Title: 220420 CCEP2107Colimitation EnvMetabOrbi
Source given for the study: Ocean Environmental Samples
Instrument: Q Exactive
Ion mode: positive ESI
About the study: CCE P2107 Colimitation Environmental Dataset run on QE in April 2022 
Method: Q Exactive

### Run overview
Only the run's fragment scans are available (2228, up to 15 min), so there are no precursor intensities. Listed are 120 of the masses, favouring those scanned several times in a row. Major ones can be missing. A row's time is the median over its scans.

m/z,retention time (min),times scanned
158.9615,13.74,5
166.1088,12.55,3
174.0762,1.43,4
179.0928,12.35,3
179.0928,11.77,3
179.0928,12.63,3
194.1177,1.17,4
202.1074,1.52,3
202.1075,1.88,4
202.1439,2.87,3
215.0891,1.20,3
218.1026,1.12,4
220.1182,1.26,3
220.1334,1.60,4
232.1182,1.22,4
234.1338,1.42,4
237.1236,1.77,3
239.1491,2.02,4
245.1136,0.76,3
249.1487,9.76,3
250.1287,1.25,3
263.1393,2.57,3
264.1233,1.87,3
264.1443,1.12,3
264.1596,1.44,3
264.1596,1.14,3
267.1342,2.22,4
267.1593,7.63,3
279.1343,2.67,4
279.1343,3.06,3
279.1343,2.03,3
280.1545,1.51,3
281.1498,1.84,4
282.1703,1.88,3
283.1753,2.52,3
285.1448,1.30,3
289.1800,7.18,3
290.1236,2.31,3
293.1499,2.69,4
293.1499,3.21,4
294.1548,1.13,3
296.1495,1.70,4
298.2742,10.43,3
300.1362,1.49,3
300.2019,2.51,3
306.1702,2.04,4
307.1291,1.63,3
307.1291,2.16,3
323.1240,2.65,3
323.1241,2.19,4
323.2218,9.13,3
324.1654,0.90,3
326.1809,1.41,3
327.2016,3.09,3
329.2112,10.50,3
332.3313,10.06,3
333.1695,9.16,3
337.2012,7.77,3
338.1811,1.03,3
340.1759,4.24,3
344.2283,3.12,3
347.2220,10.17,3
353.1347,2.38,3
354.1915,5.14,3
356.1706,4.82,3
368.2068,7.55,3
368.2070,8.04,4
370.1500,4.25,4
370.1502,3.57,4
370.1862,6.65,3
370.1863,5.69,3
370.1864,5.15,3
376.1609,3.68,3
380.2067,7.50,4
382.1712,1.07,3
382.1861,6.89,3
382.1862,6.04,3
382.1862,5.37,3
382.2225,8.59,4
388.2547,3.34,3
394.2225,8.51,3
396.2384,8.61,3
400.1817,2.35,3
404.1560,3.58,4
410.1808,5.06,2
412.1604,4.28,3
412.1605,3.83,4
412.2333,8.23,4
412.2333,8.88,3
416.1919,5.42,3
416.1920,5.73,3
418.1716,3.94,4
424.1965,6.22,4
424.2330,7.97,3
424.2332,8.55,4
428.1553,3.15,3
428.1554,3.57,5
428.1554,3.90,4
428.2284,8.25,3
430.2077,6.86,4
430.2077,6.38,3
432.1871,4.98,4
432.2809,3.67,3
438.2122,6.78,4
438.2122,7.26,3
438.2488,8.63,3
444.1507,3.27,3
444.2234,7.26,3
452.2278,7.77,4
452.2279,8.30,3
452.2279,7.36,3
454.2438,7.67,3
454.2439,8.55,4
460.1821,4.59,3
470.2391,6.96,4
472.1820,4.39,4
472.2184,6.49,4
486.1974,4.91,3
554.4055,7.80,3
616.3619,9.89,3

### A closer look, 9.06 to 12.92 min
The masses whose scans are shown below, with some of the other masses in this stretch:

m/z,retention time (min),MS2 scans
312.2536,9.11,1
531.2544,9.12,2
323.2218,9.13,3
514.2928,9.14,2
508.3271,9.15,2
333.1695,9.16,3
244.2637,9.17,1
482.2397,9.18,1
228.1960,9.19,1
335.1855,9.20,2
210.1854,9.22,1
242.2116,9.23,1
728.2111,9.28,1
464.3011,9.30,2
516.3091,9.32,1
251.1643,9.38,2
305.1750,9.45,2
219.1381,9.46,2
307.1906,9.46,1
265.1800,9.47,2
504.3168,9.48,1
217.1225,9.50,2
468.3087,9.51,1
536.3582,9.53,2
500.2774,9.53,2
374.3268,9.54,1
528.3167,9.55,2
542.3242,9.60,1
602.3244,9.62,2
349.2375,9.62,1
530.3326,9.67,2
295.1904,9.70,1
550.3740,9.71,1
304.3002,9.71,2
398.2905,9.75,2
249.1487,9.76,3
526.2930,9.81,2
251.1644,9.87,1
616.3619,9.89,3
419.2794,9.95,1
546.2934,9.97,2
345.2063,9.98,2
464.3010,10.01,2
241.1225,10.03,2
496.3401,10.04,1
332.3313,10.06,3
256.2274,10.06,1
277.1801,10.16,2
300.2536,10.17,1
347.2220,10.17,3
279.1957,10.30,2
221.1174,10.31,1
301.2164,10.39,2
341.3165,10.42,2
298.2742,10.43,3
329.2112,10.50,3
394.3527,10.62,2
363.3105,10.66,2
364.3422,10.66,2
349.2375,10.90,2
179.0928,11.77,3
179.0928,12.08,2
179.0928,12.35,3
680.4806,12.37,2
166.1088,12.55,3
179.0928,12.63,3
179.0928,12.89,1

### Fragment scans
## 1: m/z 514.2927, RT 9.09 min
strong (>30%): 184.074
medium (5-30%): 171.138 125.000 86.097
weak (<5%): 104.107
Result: [M+H]+ of LPC 18:5, C26H44NO7P (rule-based lipid annotation). Double-bond position and branching are not determined.
Assigned peaks: 86.097 = C5H12N+ | 125.000 = C2H6O4P+ | 171.138 = C10H19O2+ | 184.074 = C5H15NO4P+

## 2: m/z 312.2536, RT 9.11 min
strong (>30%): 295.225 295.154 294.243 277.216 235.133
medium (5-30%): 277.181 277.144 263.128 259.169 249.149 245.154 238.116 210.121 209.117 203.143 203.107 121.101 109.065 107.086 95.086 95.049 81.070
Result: Composition C18H34NO3+; not identified further. A better scan would help confirm this. Much of the strong signal is not assigned to this ion.

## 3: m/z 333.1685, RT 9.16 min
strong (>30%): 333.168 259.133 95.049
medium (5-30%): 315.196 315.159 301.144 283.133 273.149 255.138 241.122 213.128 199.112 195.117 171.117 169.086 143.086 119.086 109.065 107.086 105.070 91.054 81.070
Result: Neutral losses: H2O to 315.159. Fragments with one fitting formula: 171.117 C13H15+, 169.086 C9H13O3+, 143.086 C11H11+, 119.086 C9H11+, 109.065 C7H9O+, 107.086 C8H11+, 105.070 C8H9+, 95.049 C6H7O+, 91.054 C7H7+, 81.070 C6H9+. Commonly read as 91.054 (benzyl or tropylium), though other structures fit. Formula: undetermined. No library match.

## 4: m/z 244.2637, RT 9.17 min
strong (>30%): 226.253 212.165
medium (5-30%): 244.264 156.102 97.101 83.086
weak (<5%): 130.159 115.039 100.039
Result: Ion C15H34NO+, likely [M+H]+ of C15H33NO; structure open. Confidence 0.98.
Ranked candidates for C15H33NO [M+H]+: 1-aminopentadecan-2-ol, CCCCCCCCCCCCCC(O)CN: 0.06 | something else: 0.94
Assigned peaks: 83.086 = C6H11+ | 97.101 = C7H13+ | 130.159 = C8H20N+ | 226.253 = C15H32N+ (H2O lost) | 244.264 = C15H34NO+ (precursor)

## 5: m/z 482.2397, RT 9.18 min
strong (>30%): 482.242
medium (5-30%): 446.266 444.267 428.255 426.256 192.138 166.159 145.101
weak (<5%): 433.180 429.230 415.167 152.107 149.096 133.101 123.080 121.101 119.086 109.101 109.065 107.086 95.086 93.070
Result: Tentative composition C24H36NO9+. A better scan would help confirm this. Confidence 0.75.
Assigned peaks: 93.070 = C7H9+ | 95.086 = C7H11+ | 107.086 = C8H11+ | 109.065 = C7H9O+ | 109.101 = C8H13+ | 119.086 = C9H11+ | 121.101 = C9H13+ | 123.080 = C8H11O+ | 133.101 = C10H13+ | 145.101 = C11H13+ | 149.096 = C10H13O+ | 152.107 = C9H14NO+ | 166.159 = C11H20N+ | 192.138 = C12H18NO+ | 482.242 = C24H36NO9+ (precursor)

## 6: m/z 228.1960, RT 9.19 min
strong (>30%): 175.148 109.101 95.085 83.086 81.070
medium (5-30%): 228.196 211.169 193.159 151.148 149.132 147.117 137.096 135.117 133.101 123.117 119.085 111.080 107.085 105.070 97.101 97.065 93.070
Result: Composition C13H26NO2+; not identified further. Confidence 1.00. Likely class: Fatty Acyls.
Assigned peaks: 81.070 = C6H9+ | 83.086 = C6H11+ | 93.070 = C7H9+ | 95.085 = C7H11+ | 97.065 = C6H9O+ | 97.101 = C7H13+ | 105.070 = C8H9+ | 107.085 = C8H11+ | 109.101 = C8H13+ | 111.080 = C7H11O+ | 119.085 = C9H11+ | 123.117 = C9H15+ | 133.101 = C10H13+ | 135.117 = C10H15+ | 147.117 = C11H15+ | 149.132 = C11H17+ | 151.148 = C11H19+ (C2H7NO2 lost) | 175.148 = C13H19+ (2 H2O + NH3 lost) | 193.159 = C13H21O+ (H2O + NH3 lost) | 211.169 = C13H23O2+ (NH3 lost) | 228.196 = C13H26NO2+ (precursor)

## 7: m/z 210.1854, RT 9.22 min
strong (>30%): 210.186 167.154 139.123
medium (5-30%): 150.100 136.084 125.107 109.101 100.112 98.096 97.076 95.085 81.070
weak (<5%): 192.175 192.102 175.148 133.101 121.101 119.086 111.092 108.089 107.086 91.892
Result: Tentative composition C13H24NO+. Much of the strong signal is not assigned to this ion.

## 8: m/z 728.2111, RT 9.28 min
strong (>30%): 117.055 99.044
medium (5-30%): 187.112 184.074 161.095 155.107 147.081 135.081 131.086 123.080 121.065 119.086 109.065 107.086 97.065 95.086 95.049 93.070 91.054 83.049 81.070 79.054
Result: Fragments with one fitting formula: 155.107 C9H15O2+, 135.081 C9H11O+, 131.086 C10H11+, 123.080 C8H11O+, 121.065 C8H9O+, 119.086 C9H11+, 117.055 C5H9O3+, 109.065 C7H9O+, 107.086 C8H11+, 99.044 C5H7O2+, 97.065 C6H9O+, 95.086 C7H11+, 95.049 C6H7O+, 93.070 C7H9+, 91.054 C7H7+, 83.049 C5H7O+, 81.070 C6H9+, 79.054 C6H7+. Tentative formulas, best first: C24H42NO24+ 0.15. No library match.

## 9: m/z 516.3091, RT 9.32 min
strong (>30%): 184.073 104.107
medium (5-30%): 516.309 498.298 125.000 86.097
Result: Level 3: LPC 18:4 | C26H46NO7P | [M+H]+. The chain is known only by its carbons and double bonds.
Assigned peaks: 86.097 = C5H12N+ | 104.107 = C5H14NO+ | 125.000 = C2H6O4P+ | 184.073 = C5H15NO4P+ | 498.298 = C26H45NO6P+ (H2O lost) | 516.309 = C26H47NO7P+ (precursor)

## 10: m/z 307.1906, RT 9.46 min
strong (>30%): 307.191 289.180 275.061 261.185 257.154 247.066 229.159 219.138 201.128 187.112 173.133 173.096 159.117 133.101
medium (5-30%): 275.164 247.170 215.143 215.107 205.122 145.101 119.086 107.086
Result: Composition C18H27O4+; not identified further. Confidence 1.00.
Assigned peaks: 107.086 = C8H11+ | 119.086 = C9H11+ | 133.101 = C10H13+ | 145.101 = C11H13+ | 159.117 = C12H15+ | 173.096 = C12H13O+ | 173.133 = C13H17+ | 187.112 = C13H15O+ | 201.128 = C14H17O+ | 205.122 = C13H17O2+ | 215.143 = C15H19O+ (C3H8O3 lost) | 219.138 = C14H19O2+ (C4H8O2 lost) | 229.159 = C16H21O+ (C2H6O3 lost) | 247.170 = C16H23O2+ (C2H4O2 lost) | 257.154 = C17H21O2+ | 261.185 = C17H25O2+ (CH2O2 lost) | 275.164 = C17H23O3+ (CH4O lost) | 289.180 = C18H25O3+ (H2O lost) | 307.191 = C18H27O4+ (precursor)

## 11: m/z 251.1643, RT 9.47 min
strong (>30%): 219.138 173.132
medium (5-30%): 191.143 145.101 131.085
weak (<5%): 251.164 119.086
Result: Composition C15H23O3+; not identified further. Confidence 1.00.
Assigned peaks: 131.085 = C10H11+ | 145.101 = C11H13+ | 173.132 = C13H17+ (C2H6O3 lost) | 191.143 = C13H19O+ (C2H4O2 lost) | 219.138 = C14H19O2+ (CH4O lost) | 251.164 = C15H23O3+ (precursor)

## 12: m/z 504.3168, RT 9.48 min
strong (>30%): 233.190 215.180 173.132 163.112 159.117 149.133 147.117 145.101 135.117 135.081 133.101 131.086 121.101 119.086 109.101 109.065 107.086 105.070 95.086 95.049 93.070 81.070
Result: Ion C25H46NO9+, likely [M+NH4]+ of C25H42O9; structure open. Confidence 0.90.
Assigned peaks: 81.070 = C6H9+ | 93.070 = C7H9+ | 95.049 = C6H7O+ | 95.086 = C7H11+ | 105.070 = C8H9+ | 107.086 = C8H11+ | 109.065 = C7H9O+ | 109.101 = C8H13+ | 119.086 = C9H11+ | 121.101 = C9H13+ | 131.086 = C10H11+ | 133.101 = C10H13+ | 135.081 = C9H11O+ | 135.117 = C10H15+ | 145.101 = C11H13+ | 147.117 = C11H15+ | 149.133 = C11H17+ | 159.117 = C12H15+ | 163.112 = C11H15O+ | 173.132 = C13H17+ | 215.180 = C16H23+ | 233.190 = C16H25O+

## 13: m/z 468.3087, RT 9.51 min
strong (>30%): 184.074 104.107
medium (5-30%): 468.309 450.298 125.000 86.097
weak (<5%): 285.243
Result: lysophosphatidylcholine; LPC 14:0; C22H46NO7P; [M+H]+. The spectrum gives chain length, not branching or attachment site.
Assigned peaks: 86.097 = C5H12N+ | 104.107 = C5H14NO+ | 125.000 = C2H6O4P+ | 184.074 = C5H15NO4P+ | 450.298 = C22H45NO6P+ (H2O lost) | 468.309 = C22H47NO7P+ (precursor)

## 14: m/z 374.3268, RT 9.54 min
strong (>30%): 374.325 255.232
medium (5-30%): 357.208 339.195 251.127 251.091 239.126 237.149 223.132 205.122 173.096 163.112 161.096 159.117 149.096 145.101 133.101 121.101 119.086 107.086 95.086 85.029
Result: Tentative composition C21H44NO4+. A better scan would help confirm this. Confidence 0.71.
Ranked candidates for C21H44NO4 [M]+: bis(2-hydroxyethyl)-methyl-(2-tetradecanoyloxyethyl)azanium, CCCCCCCCCCCCCC(=O)OCC[N+](C)(CCO)CCO: 0.10 | something else: 0.90
Assigned peaks: 85.029 = C4H5O2+ | 95.086 = C7H11+ | 107.086 = C8H11+ | 119.086 = C9H11+ | 121.101 = C9H13+ | 133.101 = C10H13+ | 145.101 = C11H13+ | 149.096 = C10H13O+ | 159.117 = C12H15+ | 161.096 = C11H13O+ | 163.112 = C11H15O+ | 255.232 = C16H31O2+ | 374.325 = C21H44NO4+ (precursor)

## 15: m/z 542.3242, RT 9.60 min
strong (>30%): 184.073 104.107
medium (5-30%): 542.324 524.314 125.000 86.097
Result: LPC 20:5, C28H48NO7P, [M+H]+; lysophosphatidylcholine by its class-specific fragments. The chain is known only by its carbons and double bonds.
Assigned peaks: 86.097 = C5H12N+ | 104.107 = C5H14NO+ | 125.000 = C2H6O4P+ | 184.073 = C5H15NO4P+ | 524.314 = C28H47NO6P+ (H2O lost) | 542.324 = C28H49NO7P+ (precursor)

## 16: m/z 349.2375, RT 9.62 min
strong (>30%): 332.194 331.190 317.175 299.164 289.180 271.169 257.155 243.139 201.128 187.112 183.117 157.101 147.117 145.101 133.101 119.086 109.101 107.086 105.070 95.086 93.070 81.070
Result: Ion C21H33O4+, likely [M+H]+ of C21H32O4; structure open. Confidence 0.83.
Assigned peaks: 81.070 = C6H9+ | 93.070 = C7H9+ | 95.086 = C7H11+ | 105.070 = C8H9+ | 107.086 = C8H11+ | 109.101 = C8H13+ | 119.086 = C9H11+ | 133.101 = C10H13+ | 145.101 = C11H13+ | 147.117 = C11H15+ | 157.101 = C12H13+ | 183.117 = C14H15+ | 187.112 = C13H15O+ | 201.128 = C14H17O+ | 271.169 = C18H23O2+ | 289.180 = C18H25O3+ (C3H8O lost)

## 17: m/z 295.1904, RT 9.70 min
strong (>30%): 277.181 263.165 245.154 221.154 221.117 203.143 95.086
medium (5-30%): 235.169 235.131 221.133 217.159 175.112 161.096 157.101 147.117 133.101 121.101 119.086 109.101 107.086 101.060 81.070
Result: Ion C17H27O4+, likely [M+H]+ of C17H26O4; structure open. Confidence 0.84.
Assigned peaks: 81.070 = C6H9+ | 95.086 = C7H11+ | 101.060 = C5H9O2+ | 107.086 = C8H11+ | 109.101 = C8H13+ | 119.086 = C9H11+ | 121.101 = C9H13+ | 133.101 = C10H13+ | 147.117 = C11H15+ | 157.101 = C12H13+ | 161.096 = C11H13O+ | 175.112 = C12H15O+ | 203.143 = C14H19O+ (C3H8O3 lost) | 217.159 = C15H21O+ (C2H6O3 lost) | 221.117 = C13H17O3+ (C4H10O lost) | 221.154 = C14H21O2+ (C3H6O2 lost) | 235.169 = C15H23O2+ (C2H4O2 lost) | 245.154 = C16H21O2+ | 263.165 = C16H23O3+ (CH4O lost) | 277.181 = C17H25O3+ (H2O lost)

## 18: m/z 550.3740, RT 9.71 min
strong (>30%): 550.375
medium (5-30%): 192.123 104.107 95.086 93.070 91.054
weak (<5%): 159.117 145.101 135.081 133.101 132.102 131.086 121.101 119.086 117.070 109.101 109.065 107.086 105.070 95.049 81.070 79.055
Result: Tentative composition C31H52NO7+. Confidence 0.76.
Assigned peaks: 79.055 = C6H7+ | 81.070 = C6H9+ | 91.054 = C7H7+ | 93.070 = C7H9+ | 95.049 = C6H7O+ | 95.086 = C7H11+ | 104.107 = C5H14NO+ | 105.070 = C8H9+ | 107.086 = C8H11+ | 109.065 = C7H9O+ | 109.101 = C8H13+ | 117.070 = C9H9+ | 119.086 = C9H11+ | 121.101 = C9H13+ | 131.086 = C10H11+ | 132.102 = C6H14NO2+ | 133.101 = C10H13+ | 135.081 = C9H11O+ | 145.101 = C11H13+ | 159.117 = C12H15+ | 192.123 = C8H18NO4+ | 550.375 = C31H52NO7+ (precursor)

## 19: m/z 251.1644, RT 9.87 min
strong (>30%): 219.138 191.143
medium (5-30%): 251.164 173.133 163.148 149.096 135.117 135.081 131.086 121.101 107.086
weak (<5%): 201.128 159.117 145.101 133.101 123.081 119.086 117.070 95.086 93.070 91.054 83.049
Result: Ion C15H23O3+, likely [M+H]+ of C15H22O3; structure open. Confidence 0.96.
Assigned peaks: 93.070 = C7H9+ | 95.086 = C7H11+ | 107.086 = C8H11+ | 121.101 = C9H13+ | 123.081 = C8H11O+ | 131.086 = C10H11+ | 135.081 = C9H11O+ | 135.117 = C10H15+ | 145.101 = C11H13+ | 149.096 = C10H13O+ | 163.148 = C12H19+ (C3H4O3 lost) | 173.133 = C13H17+ (C2H6O3 lost) | 191.143 = C13H19O+ (C2H4O2 lost) | 201.128 = C14H17O+ | 219.138 = C14H19O2+ (CH4O lost) | 251.164 = C15H23O3+ (precursor)

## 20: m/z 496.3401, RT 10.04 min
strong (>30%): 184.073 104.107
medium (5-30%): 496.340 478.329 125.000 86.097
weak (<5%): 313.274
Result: Fragments are those of a lysophosphatidylcholine. Mass fits LPC 16:0, C24H50NO7P, as [M+H]+. Branching and the place of the chain on the backbone are not determined.
Assigned peaks: 86.097 = C5H12N+ | 104.107 = C5H14NO+ | 125.000 = C2H6O4P+ | 184.073 = C5H15NO4P+ | 478.329 = C24H49NO6P+ (H2O lost) | 496.340 = C24H51NO7P+ (precursor)

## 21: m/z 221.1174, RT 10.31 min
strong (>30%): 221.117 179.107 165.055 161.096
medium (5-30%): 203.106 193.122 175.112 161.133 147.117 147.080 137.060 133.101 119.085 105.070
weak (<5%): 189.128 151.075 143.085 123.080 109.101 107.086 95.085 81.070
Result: Composition C13H17O3+; not identified further. Confidence 1.00.
Assigned peaks: 81.070 = C6H9+ | 95.085 = C7H11+ | 105.070 = C8H9+ | 107.086 = C8H11+ | 109.101 = C8H13+ | 119.085 = C9H11+ | 133.101 = C10H13+ (C3H4O3 lost) | 137.060 = C8H9O2+ (C5H8O lost) | 147.080 = C10H11O+ (C3H6O2 lost) | 147.117 = C11H15+ (C2H2O3 lost) | 151.075 = C9H11O2+ (C4H6O lost) | 161.096 = C11H13O+ (C2H4O2 lost) | 165.055 = C9H9O3+ (C4H8 lost) | 175.112 = C12H15O+ (CH2O2 lost) | 179.107 = C11H15O2+ (C2H2O lost) | 193.122 = C12H17O2+ (CO lost) | 203.106 = C13H15O2+ (H2O lost) | 221.117 = C13H17O3+ (precursor)

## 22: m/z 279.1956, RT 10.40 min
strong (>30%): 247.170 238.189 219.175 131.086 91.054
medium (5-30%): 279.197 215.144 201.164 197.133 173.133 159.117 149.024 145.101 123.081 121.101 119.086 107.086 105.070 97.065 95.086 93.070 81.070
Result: Composition C17H27O3+; not identified further. Confidence 1.00.
Assigned peaks: 81.070 = C6H9+ | 91.054 = C7H7+ | 93.070 = C7H9+ | 95.086 = C7H11+ | 97.065 = C6H9O+ | 105.070 = C8H9+ | 107.086 = C8H11+ | 119.086 = C9H11+ | 121.101 = C9H13+ | 123.081 = C8H11O+ | 131.086 = C10H11+ | 145.101 = C11H13+ | 159.117 = C12H15+ | 173.133 = C13H17+ | 197.133 = C15H17+ | 201.164 = C15H21+ (C2H6O3 lost) | 215.144 = C15H19O+ | 219.175 = C15H23O+ (C2H4O2 lost) | 247.170 = C16H23O2+ (CH4O lost) | 279.197 = C17H27O3+ (precursor)

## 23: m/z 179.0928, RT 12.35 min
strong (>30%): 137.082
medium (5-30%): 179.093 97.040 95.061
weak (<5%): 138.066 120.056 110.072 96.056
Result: Composition C8H11N4O+; not identified further. Confidence 1.00.
Assigned peaks: 95.061 = C5H7N2+ (C3H4N2O lost) | 97.040 = C4H5N2O+ (C4H6N2 lost) | 120.056 = C6H6N3+ (C2H5NO lost) | 137.082 = C6H9N4+ (C2H2O lost) | 179.093 = C8H11N4O+ (precursor)

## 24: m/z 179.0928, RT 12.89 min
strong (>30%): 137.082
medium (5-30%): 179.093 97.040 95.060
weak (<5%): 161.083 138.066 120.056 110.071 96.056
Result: Composition C8H11N4O+; not identified further. Confidence 1.00.
Assigned peaks: 95.060 = C5H7N2+ (C3H4N2O lost) | 97.040 = C4H5N2O+ (C4H6N2 lost) | 137.082 = C6H9N4+ (C2H2O lost) | 179.093 = C8H11N4O+ (precursor)

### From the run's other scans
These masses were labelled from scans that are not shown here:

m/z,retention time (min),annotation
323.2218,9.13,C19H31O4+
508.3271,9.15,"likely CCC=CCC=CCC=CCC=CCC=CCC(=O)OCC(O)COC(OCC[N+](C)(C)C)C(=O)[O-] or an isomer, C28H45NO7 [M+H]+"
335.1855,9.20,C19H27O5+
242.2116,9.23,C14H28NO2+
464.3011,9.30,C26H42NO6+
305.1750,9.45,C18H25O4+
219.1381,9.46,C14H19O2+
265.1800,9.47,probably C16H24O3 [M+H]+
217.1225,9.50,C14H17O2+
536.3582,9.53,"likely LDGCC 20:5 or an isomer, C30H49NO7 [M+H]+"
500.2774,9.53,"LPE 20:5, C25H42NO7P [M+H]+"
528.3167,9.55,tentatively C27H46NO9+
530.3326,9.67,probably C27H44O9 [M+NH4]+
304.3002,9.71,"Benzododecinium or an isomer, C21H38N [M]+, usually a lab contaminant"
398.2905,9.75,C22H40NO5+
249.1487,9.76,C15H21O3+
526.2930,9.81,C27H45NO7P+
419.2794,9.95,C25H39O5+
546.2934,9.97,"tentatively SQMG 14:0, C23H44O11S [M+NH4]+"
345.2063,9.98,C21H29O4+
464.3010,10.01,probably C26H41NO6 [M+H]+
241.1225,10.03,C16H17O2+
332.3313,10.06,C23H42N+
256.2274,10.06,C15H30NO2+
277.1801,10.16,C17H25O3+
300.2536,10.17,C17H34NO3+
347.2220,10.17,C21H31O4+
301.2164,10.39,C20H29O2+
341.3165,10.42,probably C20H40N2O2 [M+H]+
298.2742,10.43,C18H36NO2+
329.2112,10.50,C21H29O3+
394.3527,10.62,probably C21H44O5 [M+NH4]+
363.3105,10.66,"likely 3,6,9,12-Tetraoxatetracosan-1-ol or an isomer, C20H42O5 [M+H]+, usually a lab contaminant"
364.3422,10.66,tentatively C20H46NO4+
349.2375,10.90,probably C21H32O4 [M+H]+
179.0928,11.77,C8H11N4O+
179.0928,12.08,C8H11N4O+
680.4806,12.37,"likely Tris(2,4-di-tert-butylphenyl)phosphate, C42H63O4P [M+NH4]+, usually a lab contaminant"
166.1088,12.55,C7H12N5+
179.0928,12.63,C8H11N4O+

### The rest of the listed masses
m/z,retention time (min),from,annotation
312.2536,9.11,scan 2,probably C18H34NO3+ (the spectrum may be mixed)
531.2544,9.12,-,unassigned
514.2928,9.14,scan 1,"LPC 18:5, C26H44NO7P [M+H]+"
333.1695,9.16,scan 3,unassigned
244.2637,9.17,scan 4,probably C15H33NO [M+H]+
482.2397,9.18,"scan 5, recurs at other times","tentatively C24H36NO9+ (perhaps background, or a peak's tail)"
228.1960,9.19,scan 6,C13H26NO2+
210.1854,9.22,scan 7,tentatively C13H24NO+ (the spectrum may be mixed)
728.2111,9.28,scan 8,unassigned
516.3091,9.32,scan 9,"LPC 18:4, C26H46NO7P [M+H]+"
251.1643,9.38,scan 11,C15H23O3+
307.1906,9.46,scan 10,C18H27O4+
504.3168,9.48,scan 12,probably C25H42O9 [M+NH4]+
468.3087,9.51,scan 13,"LPC 14:0, C22H46NO7P [M+H]+"
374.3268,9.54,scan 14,tentatively C21H44NO4+
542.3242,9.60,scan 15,"LPC 20:5, C28H48NO7P [M+H]+"
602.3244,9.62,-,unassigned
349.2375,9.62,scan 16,probably C21H32O4 [M+H]+
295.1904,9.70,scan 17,probably C17H26O4 [M+H]+
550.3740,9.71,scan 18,tentatively C31H52NO7+
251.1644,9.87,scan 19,probably C15H22O3 [M+H]+
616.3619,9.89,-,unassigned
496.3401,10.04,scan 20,"LPC 16:0, C24H50NO7P [M+H]+"
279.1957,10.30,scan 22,C17H27O3+
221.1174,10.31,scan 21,C13H17O3+
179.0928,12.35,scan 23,C8H11N4O+
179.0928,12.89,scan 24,C8H11N4O+